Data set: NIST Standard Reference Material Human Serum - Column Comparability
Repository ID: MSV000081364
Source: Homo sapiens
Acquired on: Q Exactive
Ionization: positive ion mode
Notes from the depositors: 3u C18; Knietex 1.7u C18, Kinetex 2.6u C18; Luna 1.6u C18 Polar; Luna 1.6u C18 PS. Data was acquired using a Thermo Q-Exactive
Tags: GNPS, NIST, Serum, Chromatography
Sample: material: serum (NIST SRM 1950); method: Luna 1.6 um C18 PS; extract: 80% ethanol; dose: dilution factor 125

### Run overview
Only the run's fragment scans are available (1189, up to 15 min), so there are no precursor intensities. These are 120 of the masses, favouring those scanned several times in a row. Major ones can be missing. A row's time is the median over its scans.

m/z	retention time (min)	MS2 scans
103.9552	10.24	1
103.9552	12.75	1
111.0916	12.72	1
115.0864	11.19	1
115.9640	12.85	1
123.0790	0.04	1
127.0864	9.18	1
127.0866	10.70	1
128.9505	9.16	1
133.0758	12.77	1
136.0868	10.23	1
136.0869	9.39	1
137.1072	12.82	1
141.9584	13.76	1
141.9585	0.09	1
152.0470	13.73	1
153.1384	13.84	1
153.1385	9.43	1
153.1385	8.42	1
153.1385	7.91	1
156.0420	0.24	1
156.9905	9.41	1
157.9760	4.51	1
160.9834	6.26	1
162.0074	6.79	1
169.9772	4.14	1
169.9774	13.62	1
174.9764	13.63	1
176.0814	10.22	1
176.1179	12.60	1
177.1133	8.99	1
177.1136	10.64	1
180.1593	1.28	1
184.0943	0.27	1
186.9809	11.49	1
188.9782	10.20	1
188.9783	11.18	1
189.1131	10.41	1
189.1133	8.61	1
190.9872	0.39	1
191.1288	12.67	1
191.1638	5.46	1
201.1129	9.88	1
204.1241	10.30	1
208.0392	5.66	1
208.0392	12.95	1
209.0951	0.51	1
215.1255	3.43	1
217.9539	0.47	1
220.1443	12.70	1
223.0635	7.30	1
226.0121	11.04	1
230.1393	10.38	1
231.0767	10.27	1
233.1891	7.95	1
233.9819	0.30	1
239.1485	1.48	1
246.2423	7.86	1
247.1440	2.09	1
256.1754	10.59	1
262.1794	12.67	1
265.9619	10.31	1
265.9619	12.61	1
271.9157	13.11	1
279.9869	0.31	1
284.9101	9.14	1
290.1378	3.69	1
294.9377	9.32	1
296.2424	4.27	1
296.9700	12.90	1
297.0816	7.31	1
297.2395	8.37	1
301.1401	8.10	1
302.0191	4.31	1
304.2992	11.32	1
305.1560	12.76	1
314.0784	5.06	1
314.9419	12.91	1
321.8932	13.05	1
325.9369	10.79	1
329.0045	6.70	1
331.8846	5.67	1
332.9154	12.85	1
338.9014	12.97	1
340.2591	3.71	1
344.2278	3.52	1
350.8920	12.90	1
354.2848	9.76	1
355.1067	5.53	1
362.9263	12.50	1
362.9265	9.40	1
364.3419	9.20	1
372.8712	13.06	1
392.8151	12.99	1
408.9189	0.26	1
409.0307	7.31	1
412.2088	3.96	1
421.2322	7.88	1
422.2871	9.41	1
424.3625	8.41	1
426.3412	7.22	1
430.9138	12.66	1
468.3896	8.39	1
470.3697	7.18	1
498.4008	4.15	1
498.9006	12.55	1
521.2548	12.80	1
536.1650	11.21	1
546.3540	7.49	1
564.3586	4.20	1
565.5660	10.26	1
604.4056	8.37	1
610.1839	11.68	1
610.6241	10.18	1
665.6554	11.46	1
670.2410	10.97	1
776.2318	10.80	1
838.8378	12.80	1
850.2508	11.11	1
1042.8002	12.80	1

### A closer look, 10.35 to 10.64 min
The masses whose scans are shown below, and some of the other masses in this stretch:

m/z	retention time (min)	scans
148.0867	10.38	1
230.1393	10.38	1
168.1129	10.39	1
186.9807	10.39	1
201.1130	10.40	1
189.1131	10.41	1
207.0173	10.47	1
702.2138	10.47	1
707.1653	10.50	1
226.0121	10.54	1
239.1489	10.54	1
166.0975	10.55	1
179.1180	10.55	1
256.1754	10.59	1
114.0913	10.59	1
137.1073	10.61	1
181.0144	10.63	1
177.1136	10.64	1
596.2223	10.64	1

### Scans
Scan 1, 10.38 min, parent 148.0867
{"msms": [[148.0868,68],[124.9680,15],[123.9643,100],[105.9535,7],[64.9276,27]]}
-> Tentative composition C8H10N3+. Possibly formed in the source. Some main peaks are unassigned, so the spectrum may be mixed.

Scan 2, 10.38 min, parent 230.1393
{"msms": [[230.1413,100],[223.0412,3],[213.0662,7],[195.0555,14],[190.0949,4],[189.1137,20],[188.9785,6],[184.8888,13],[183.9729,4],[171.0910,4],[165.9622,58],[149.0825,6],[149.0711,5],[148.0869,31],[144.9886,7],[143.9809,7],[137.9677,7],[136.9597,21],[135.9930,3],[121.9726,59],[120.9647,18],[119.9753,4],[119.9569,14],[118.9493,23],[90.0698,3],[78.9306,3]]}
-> Tentative composition C12H16N5+. This ion alone may not settle the call. Some main peaks are unassigned, so the spectrum may be mixed.

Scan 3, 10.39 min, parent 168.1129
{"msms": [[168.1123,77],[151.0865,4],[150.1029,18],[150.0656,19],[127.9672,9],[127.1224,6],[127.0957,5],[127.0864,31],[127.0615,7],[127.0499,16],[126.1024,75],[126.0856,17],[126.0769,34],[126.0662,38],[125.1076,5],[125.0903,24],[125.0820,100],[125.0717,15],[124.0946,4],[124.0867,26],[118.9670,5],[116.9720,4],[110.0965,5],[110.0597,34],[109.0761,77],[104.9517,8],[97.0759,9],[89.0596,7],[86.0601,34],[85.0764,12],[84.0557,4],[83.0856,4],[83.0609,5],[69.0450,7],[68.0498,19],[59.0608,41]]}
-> Ion formula C8H14N3O+; adduct and structure open.
Assigned peaks: 59.0608 C2H7N2+ loss of C6H7NO; 68.0498 C4H6N+ loss of C4H8N2O; 69.0450 C3H5N2+ loss of C5H9NO; 83.0609 C4H7N2+ loss of C4H7NO; 83.0856 C6H11+ loss of C2H3N3O; 85.0764 C4H9N2+ loss of C4H5NO; 86.0601 C4H8NO+ loss of C4H6N2; 97.0759 C5H9N2+ loss of C3H5NO; 109.0761 C6H9N2+ loss of C2H5NO; 110.0597 C6H8NO+ loss of C2H6N2; 110.0965 C7H12N+ loss of CH2N2O; 124.0867 C6H10N3+ loss of C2H4O; 125.0717 C6H9N2O+ loss of C2H5N; 125.1076 C7H13N2+ loss of HNCO; 126.0662 C5H8N3O+ loss of C3H6; 126.1024 C6H12N3+ loss of C2H2O; 127.0864 C6H11N2O+ loss of C2H3N; 150.1029 C8H12N3+ loss of H2O; 151.0865 C8H11N2O+ loss of NH3; 168.1123 precursor

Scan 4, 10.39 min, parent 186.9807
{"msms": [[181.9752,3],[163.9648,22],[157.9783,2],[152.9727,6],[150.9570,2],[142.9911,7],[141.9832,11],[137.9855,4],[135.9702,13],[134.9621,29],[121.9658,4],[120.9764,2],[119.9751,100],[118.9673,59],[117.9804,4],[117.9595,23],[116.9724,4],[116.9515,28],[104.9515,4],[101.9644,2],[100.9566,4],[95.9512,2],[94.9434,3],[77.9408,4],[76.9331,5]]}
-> Reads as inorganic or metal-containing ion.

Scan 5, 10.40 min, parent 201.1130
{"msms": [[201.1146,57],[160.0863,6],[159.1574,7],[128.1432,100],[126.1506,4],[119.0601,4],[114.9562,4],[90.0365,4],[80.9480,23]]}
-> Not annotated.

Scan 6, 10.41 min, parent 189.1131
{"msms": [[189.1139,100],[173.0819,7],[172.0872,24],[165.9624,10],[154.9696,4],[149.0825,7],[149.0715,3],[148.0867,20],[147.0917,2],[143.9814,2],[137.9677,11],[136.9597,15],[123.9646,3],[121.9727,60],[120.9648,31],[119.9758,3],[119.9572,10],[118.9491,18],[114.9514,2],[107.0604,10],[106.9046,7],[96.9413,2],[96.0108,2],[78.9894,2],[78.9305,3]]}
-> Reads as inorganic or metal-containing ion.

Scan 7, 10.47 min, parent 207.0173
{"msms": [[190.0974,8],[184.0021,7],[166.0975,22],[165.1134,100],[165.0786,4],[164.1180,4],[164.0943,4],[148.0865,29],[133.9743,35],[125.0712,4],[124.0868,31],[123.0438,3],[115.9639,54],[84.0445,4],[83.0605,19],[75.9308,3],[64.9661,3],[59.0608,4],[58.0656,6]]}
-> No annotation.

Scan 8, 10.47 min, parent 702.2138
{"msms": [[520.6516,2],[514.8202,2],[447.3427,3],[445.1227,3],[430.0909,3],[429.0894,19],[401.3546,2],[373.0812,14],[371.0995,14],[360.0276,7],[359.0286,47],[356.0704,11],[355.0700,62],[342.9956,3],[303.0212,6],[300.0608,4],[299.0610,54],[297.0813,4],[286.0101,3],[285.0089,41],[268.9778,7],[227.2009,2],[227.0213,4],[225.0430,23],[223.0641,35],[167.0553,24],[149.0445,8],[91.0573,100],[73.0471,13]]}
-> Reads as siloxane background ion.

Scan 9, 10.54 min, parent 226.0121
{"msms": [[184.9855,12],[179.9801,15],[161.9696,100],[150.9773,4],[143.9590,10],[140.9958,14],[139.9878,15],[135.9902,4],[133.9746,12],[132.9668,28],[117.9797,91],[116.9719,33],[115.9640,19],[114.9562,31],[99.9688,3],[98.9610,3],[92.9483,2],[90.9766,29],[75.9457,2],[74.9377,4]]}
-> Reads as inorganic or metal-containing ion.

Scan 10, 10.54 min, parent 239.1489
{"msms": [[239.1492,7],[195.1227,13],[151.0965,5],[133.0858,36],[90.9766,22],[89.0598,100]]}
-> Likely pentaethylene glycol, OCCOCCOCCOCCOCCO (C10H22O6, [M+H]+). Likely class: Organooxygen compounds.
Candidates for C10H22O6 [M+H]+, with the chance of each: pentaethylene glycol, OCCOCCOCCOCCOCCO (79%); not listed (21%)
Assigned peaks: 89.0598 C4H9O2+ (*CCOCCO); 133.0858 C6H13O3+ (*CCOCCOCCO); 151.0965 C6H15O4+ (*OCCOCCOCCO); 195.1227 C8H19O5+ loss of C2H4O; 239.1492 precursor

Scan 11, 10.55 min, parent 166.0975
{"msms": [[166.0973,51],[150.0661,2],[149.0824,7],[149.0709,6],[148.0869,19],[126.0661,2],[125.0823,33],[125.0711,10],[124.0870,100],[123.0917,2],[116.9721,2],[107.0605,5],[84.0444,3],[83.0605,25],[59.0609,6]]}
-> Ion C8H12N3O+, likely [M+H]+ of C8H11N3O; structure open.
Candidates for C8H11N3O [M+H]+, with the chance of each: N-(2,5-dimethylpyrimidin-4-yl)acetamide, CC(=O)Nc1nc(C)ncc1C (in silico) (9%); CC(=O)Nc1cnc(C)nc1C (in silico) (4%); CC(=O)Nc1nc(C)cnc1C (in silico) (4%); not listed (83%)
Assigned peaks: 59.0609 C2H7N2+ loss of C6H5NO; 83.0605 C4H7N2+ loss of C4H5NO; 107.0605 C6H7N2+ loss of C2H5NO; 124.0870 C6H10N3+ loss of C2H2O; 125.0711 C6H9N2O+ loss of C2H3N; 148.0869 C8H10N3+ loss of H2O; 149.0709 C8H9N2O+ loss of NH3; 166.0973 precursor

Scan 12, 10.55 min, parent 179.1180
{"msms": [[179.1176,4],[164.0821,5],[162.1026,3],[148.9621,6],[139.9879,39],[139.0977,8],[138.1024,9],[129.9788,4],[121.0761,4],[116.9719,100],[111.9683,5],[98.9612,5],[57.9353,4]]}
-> Not annotated.

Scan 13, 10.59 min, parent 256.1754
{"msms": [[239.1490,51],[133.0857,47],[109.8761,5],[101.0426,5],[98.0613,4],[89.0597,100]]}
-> Comes out with scan 10, and the two masses fit one molecule, C10H22O6, as [M+H]+ there and [M+NH4]+ here. [M+NH4]+ of C10H22O6; probably pentaethylene glycol, OCCOCCOCCOCCOCCO or a near isomer. Likely class: Organooxygen compounds.
Candidates for C10H22O6 [M+NH4]+, with the chance of each: pentaethylene glycol, OCCOCCOCCOCCOCCO (45%); not listed (55%)
Assigned peaks: 89.0597 C4H9O2+; 133.0857 C6H13O3+; 239.1490 C10H23O6+ loss of NH3

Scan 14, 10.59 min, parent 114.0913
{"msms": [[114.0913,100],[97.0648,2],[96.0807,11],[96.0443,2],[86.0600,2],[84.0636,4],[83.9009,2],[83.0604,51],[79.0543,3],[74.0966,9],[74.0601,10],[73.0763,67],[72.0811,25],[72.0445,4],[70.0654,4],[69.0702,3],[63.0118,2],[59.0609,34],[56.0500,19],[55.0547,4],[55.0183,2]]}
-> Ion C6H12NO+, likely [M+H]+ of C6H11NO; structure open.

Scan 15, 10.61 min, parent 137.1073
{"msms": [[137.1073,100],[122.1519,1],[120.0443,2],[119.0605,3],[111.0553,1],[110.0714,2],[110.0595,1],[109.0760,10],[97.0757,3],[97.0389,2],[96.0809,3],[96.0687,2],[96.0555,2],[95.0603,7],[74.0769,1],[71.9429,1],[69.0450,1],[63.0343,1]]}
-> Ion C8H13N2+, likely [M+H]+ of C8H12N2; structure open.
Candidates for C8H12N2 [M+H]+, with the chance of each: 2,3,5,6-Tetramethylpyrazine, Cc1nc(C)c(C)nc1C (6%); 3,5-dimethyl-1-prop-2-enylpyrazole, C=CCn1nc(C)cc1C (4%); 2-ethyl-3,5-dimethylpyrazine, CCc1ncc(C)nc1C (3%); not listed (87%)
Assigned peaks: 69.0450 C3H5N2+ loss of C5H8; 95.0603 C5H7N2+ loss of C3H6; 96.0809 C6H10N+ loss of C2H3N; 97.0757 C5H9N2+ loss of C3H4; 109.0760 C6H9N2+ loss of C2H4; 137.1073 precursor

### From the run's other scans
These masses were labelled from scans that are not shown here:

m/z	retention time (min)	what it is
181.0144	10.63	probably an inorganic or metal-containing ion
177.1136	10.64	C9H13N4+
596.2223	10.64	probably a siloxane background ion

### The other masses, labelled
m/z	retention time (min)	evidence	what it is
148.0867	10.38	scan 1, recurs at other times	tentatively C8H10N3+ (the spectrum may be mixed) (perhaps background, or a peak's tail)
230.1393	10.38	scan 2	tentatively C12H16N5+ (the spectrum may be mixed)
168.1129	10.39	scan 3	C8H14N3O+
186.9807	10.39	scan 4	probably an inorganic or metal-containing ion
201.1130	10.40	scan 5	not assigned
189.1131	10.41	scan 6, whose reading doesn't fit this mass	not assigned
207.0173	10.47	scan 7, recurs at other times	not assigned (perhaps background, or a peak's tail)
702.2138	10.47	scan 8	probably a siloxane background ion
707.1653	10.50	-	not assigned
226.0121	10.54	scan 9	probably an inorganic or metal-containing ion
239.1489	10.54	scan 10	likely pentaethylene glycol, C10H22O6 [M+H]+, usually a lab contaminant
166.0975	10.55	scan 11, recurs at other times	probably C8H11N3O [M+H]+ (perhaps background, or a peak's tail)
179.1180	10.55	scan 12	not assigned
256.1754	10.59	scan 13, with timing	probably [M+NH4]+ of the molecule that gives 239.1489 (likely pentaethylene glycol), usually a lab contaminant
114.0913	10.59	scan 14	probably C6H11NO [M+H]+
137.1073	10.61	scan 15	probably C8H12N2 [M+H]+

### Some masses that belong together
- At 10.54 min, 2 masses probably come from one molecule, likely pentaethylene glycol (C10H22O6), usually a lab contaminant: 239.1489 [M+H]+ and 256.1754 [M+NH4]+.